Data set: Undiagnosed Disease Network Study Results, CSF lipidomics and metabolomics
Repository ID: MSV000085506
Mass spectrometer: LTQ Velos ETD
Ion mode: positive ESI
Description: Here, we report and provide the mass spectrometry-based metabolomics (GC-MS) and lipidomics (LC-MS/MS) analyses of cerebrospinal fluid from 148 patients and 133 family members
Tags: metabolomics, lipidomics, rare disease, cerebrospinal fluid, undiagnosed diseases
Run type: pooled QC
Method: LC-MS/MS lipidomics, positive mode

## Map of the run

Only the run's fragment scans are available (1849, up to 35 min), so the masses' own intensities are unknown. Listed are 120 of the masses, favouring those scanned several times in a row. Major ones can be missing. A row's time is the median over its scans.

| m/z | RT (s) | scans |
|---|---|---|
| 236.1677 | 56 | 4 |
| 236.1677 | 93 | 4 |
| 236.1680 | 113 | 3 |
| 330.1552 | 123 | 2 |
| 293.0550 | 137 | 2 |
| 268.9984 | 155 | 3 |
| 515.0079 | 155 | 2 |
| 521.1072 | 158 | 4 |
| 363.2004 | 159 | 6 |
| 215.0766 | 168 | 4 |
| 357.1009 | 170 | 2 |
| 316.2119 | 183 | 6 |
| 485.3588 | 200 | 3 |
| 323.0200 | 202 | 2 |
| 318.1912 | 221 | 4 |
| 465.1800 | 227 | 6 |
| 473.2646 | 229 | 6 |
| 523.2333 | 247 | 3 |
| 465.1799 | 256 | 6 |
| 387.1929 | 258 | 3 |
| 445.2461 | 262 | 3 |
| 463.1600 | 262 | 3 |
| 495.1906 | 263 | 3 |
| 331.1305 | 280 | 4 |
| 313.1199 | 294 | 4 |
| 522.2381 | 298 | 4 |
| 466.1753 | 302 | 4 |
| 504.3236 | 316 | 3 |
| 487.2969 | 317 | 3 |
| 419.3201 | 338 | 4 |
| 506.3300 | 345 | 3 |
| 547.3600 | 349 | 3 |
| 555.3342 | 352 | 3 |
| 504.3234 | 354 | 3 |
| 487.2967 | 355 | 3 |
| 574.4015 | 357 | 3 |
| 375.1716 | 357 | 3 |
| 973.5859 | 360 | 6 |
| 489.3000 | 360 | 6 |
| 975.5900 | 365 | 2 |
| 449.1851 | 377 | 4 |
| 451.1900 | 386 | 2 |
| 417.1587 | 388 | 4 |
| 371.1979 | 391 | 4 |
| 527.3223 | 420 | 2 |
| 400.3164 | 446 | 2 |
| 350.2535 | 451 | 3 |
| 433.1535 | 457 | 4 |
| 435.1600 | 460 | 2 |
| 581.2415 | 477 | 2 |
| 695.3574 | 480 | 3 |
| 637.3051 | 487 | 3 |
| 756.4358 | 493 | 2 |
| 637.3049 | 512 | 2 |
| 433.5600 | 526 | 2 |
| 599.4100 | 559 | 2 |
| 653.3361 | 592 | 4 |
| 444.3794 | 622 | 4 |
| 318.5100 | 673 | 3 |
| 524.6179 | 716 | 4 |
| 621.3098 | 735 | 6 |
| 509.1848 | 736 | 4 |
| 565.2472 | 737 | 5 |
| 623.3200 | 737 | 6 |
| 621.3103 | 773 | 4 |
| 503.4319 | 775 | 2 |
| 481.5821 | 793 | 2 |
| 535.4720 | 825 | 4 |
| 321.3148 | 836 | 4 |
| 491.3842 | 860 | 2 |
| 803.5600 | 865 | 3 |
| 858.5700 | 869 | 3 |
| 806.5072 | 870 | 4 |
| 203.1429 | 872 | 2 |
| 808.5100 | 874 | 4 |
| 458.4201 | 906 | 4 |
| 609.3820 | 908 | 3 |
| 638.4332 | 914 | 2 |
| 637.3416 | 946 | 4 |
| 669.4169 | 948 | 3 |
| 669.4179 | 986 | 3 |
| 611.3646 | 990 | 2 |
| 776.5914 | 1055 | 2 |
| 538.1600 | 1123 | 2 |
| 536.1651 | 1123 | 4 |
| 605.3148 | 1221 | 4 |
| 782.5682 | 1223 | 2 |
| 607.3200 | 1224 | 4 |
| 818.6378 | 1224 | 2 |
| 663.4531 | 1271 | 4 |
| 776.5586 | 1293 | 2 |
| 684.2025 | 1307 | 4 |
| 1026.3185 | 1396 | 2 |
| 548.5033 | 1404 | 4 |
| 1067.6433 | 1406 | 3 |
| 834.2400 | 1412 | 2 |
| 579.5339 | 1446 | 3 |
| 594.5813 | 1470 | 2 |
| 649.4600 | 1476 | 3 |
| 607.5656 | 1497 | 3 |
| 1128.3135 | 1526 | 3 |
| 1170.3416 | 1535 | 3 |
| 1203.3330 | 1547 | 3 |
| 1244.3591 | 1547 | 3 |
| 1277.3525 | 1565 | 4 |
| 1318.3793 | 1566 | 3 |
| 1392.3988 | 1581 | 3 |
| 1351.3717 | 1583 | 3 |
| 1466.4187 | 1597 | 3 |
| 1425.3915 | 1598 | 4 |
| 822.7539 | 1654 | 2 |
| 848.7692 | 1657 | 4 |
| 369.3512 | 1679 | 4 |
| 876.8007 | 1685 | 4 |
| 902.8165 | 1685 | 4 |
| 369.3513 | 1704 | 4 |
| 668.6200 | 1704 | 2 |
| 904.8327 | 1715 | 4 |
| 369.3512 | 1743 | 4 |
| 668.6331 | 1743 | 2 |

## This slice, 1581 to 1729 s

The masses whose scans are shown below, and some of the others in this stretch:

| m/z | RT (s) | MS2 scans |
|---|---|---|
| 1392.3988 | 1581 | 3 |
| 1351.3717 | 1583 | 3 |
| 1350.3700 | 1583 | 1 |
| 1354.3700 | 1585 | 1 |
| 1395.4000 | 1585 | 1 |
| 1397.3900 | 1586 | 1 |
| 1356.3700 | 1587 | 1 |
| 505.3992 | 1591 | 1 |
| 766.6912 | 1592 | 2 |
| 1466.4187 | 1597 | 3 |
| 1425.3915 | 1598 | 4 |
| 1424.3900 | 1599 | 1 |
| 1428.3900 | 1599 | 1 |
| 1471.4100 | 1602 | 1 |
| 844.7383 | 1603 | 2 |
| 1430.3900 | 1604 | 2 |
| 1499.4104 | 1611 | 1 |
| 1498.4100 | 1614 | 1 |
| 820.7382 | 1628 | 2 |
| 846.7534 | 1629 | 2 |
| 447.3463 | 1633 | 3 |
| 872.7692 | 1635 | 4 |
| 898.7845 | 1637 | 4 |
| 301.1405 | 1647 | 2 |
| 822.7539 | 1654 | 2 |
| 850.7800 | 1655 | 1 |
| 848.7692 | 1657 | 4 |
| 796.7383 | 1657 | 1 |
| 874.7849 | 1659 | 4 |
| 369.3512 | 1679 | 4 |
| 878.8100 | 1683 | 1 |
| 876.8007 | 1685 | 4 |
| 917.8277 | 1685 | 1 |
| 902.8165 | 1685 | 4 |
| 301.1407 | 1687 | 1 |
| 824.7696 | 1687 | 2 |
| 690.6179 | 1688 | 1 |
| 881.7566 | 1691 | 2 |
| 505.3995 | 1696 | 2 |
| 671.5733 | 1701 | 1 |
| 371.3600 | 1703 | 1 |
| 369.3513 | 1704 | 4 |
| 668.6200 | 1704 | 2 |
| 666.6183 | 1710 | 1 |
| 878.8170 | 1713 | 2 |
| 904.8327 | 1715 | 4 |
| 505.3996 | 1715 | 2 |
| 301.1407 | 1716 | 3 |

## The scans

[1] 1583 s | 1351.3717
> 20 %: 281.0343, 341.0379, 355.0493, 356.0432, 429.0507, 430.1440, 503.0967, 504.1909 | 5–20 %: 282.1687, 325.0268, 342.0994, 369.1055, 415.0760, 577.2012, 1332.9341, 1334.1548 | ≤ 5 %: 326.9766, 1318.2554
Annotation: Likely siloxane background ion. A better scan would help confirm this.

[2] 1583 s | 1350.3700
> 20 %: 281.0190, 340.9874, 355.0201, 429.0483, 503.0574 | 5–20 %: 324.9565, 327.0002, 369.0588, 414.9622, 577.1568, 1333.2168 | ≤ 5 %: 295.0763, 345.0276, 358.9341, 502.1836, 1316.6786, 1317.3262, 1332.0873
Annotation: Likely siloxane background ion. A better scan would help confirm this.

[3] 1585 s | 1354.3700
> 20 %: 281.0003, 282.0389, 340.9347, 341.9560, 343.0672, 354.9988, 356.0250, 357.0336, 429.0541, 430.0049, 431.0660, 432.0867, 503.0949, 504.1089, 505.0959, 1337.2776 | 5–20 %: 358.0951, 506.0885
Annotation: Likely siloxane background ion. A better scan would help confirm this.

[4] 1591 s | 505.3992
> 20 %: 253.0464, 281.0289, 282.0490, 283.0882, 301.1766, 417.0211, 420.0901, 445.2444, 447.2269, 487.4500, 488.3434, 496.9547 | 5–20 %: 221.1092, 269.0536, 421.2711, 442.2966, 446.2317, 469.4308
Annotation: Best ion formula, uncertain: C30H53N2O4+. A better scan would help confirm this. Much of the strong signal is not assigned to this ion.

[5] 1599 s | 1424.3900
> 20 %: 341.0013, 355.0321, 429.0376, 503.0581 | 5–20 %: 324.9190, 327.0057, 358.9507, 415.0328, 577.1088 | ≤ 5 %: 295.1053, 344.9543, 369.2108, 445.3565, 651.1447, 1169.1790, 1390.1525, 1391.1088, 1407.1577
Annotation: Likely siloxane background ion. A better scan would help confirm this.

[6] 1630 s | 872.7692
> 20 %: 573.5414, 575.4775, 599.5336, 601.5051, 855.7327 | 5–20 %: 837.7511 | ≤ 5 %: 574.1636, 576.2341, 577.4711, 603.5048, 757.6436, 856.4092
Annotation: Best ion formula, uncertain: C55H102NO6+.

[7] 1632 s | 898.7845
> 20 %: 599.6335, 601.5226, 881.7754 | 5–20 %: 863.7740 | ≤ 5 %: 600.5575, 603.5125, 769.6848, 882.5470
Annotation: Best ion formula, uncertain: C57H104NO6+. A better scan would help confirm this.

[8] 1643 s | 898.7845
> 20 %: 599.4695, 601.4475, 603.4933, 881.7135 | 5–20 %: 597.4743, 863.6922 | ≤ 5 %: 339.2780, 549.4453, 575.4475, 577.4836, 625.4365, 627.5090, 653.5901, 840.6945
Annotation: Best ion formula, uncertain: C57H104NO6+. Much of the strong signal is not assigned to this ion.

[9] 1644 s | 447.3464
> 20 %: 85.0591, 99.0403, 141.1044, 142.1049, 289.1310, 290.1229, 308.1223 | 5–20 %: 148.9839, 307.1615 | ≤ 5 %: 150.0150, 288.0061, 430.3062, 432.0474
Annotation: Best ion formula, uncertain: C28H47O4+. A better scan would help confirm this. Much of the strong signal is not assigned to this ion.

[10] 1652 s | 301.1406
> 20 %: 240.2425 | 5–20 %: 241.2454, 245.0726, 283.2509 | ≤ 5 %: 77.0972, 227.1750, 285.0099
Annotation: Composition C16H22NaO4+; not identified further. This ion alone may not settle the call.

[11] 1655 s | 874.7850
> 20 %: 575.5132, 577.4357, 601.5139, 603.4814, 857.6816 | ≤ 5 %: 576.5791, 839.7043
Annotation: Composition C55H104NO6+; not identified further.

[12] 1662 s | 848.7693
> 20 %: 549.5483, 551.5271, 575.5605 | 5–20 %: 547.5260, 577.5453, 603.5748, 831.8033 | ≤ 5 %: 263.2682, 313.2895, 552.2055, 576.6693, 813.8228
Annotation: Composition C53H102NO6+; not identified further. A better scan would help confirm this.

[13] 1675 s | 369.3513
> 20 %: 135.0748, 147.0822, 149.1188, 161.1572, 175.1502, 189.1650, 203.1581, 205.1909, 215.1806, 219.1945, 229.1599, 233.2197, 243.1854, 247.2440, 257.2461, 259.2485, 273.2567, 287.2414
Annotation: Composition C27H45+; not identified further. A better scan would help confirm this. Much of the strong signal is not assigned to this ion.

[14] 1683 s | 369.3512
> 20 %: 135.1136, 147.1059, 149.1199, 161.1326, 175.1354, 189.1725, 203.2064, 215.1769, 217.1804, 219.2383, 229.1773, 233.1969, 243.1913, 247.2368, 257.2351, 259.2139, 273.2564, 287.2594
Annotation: Best ion formula, uncertain: C27H45+. A better scan would help confirm this. Much of the strong signal is not assigned to this ion.

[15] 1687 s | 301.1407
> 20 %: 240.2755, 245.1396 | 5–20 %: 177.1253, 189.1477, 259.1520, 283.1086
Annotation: Best ion formula, uncertain: C16H22NaO4+.

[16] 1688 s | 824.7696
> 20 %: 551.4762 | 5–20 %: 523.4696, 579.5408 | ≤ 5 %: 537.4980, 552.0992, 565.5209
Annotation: Best ion formula, uncertain: C51H102NO6+. Much of the strong signal is not assigned to this ion.

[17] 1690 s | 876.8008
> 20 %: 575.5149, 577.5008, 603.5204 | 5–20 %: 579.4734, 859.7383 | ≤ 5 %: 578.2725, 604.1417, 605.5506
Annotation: Best ion formula, uncertain: C55H106NO6+.

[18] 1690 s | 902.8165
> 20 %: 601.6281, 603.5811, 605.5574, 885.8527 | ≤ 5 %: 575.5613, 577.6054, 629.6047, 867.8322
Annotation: Best ion formula, uncertain: C57H108NO6+.

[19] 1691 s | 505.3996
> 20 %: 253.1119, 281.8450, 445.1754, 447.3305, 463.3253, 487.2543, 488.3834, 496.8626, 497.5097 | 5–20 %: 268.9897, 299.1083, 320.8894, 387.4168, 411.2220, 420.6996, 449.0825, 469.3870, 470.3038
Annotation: Best ion formula, uncertain: C30H53N2O4+. A better scan would help confirm this.

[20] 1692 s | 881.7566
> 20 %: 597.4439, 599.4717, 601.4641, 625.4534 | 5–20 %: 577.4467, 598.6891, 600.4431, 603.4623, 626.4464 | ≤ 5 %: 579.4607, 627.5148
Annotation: Composition C55H102NaO6+; not identified further. A better scan would help confirm this.

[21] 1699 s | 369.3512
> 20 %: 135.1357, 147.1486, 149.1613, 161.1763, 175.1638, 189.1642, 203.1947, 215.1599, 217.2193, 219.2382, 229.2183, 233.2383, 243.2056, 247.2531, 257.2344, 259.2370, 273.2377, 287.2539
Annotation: Composition C27H45+; not identified further. A better scan would help confirm this. Much of the strong signal is not assigned to this ion.

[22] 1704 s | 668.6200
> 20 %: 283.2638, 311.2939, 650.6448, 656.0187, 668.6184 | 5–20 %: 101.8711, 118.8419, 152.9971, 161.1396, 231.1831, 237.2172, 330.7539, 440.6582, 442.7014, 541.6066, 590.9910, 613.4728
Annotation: Best ion formula, uncertain: C41H82NO5+. A better scan would help confirm this.

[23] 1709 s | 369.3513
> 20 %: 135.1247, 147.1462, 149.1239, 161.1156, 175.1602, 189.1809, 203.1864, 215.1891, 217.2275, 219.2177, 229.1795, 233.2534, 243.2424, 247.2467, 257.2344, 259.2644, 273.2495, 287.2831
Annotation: Best ion formula, uncertain: C27H45+. A better scan would help confirm this. Much of the strong signal is not assigned to this ion.

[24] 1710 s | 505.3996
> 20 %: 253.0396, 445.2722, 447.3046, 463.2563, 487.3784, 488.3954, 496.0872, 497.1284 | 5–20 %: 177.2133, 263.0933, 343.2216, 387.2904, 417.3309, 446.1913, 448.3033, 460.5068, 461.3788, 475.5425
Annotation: Best ion formula, uncertain: C30H53N2O4+. A better scan would help confirm this.

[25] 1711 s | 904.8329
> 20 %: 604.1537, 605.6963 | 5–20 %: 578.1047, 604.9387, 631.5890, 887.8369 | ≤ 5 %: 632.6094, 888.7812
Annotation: Best ion formula, uncertain: C57H110NO6+.
Peaks: 631.5890 C38H79O6+; 605.6963 C43H89+

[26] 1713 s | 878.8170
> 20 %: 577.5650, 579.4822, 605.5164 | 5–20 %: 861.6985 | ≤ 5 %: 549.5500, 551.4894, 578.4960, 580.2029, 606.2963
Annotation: Best ion formula, uncertain: C55H108NO6+. A better scan would help confirm this.

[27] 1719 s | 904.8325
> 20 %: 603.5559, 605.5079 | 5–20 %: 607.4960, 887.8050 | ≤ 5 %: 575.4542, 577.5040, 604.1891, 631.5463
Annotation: Best ion formula, uncertain: C57H110NO6+. A better scan would help confirm this. Much of the strong signal is not assigned to this ion.

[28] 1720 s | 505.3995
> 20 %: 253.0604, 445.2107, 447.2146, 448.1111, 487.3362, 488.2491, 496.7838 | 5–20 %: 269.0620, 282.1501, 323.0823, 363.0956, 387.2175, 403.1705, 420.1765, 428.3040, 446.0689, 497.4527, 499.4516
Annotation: Best ion formula, uncertain: C30H53N2O4+. A better scan would help confirm this. Much of the strong signal is not assigned to this ion.

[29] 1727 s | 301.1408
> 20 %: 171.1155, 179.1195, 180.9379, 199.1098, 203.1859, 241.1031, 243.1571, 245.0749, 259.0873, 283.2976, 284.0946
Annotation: Composition C16H22NaO4+; not identified further. This ion alone may not settle the call.

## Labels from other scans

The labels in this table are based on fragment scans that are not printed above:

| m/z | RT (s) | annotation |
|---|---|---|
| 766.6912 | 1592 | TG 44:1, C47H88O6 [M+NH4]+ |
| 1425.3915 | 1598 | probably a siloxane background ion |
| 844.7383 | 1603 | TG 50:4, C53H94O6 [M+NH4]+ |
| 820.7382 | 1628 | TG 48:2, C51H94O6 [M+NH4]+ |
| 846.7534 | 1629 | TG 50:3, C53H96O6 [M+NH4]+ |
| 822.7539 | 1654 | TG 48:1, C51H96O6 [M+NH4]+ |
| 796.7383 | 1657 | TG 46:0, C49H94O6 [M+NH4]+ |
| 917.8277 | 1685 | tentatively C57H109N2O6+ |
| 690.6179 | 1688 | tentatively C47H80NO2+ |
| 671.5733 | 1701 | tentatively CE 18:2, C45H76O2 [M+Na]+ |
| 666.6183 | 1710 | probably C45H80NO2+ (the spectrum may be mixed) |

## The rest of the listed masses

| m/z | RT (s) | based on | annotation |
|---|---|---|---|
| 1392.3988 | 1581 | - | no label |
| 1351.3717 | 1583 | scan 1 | probably a siloxane background ion |
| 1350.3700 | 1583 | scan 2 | probably a siloxane background ion |
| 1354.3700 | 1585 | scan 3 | probably a siloxane background ion |
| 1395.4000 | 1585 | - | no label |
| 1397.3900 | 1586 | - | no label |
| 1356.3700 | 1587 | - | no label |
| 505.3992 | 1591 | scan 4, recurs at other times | tentatively C30H53N2O4+ (the spectrum may be mixed) (perhaps background, or a peak's tail) |
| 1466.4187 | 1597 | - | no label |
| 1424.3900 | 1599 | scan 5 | probably a siloxane background ion |
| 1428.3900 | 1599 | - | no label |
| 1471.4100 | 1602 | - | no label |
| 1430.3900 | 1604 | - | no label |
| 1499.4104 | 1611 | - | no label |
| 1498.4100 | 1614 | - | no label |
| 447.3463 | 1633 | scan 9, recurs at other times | tentatively C28H47O4+ (the spectrum may be mixed) (perhaps background, or a peak's tail) |
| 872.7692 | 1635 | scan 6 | tentatively C55H102NO6+ |
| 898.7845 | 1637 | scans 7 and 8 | tentatively C57H104NO6+ |
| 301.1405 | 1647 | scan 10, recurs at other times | probably C16H22NaO4+ (perhaps background, or a peak's tail) |
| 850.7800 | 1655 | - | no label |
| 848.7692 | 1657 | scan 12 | probably C53H102NO6+ |
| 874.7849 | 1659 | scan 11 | probably C55H104NO6+ |
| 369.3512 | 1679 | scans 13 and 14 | probably C27H45+ (the spectrum may be mixed) |
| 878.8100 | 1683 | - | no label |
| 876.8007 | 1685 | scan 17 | tentatively C55H106NO6+ |
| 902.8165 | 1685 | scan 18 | tentatively C57H108NO6+ |
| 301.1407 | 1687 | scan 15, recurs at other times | tentatively C16H22NaO4+ (perhaps background, or a peak's tail) |
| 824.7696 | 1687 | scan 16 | tentatively C51H102NO6+ (the spectrum may be mixed) |
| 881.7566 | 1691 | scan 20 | probably C55H102NaO6+ |
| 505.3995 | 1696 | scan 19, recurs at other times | tentatively C30H53N2O4+ (perhaps background, or a peak's tail) |
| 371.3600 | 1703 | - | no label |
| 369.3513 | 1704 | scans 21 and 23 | probably C27H45+ (the spectrum may be mixed) |
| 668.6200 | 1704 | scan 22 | tentatively C41H82NO5+ |
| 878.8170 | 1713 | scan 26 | tentatively C55H108NO6+ |
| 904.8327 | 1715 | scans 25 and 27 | tentatively C57H110NO6+ |
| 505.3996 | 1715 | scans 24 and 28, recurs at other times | tentatively C30H53N2O4+ (perhaps background, or a peak's tail) |
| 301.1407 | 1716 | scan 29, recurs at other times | probably C16H22NaO4+ (perhaps background, or a peak's tail) |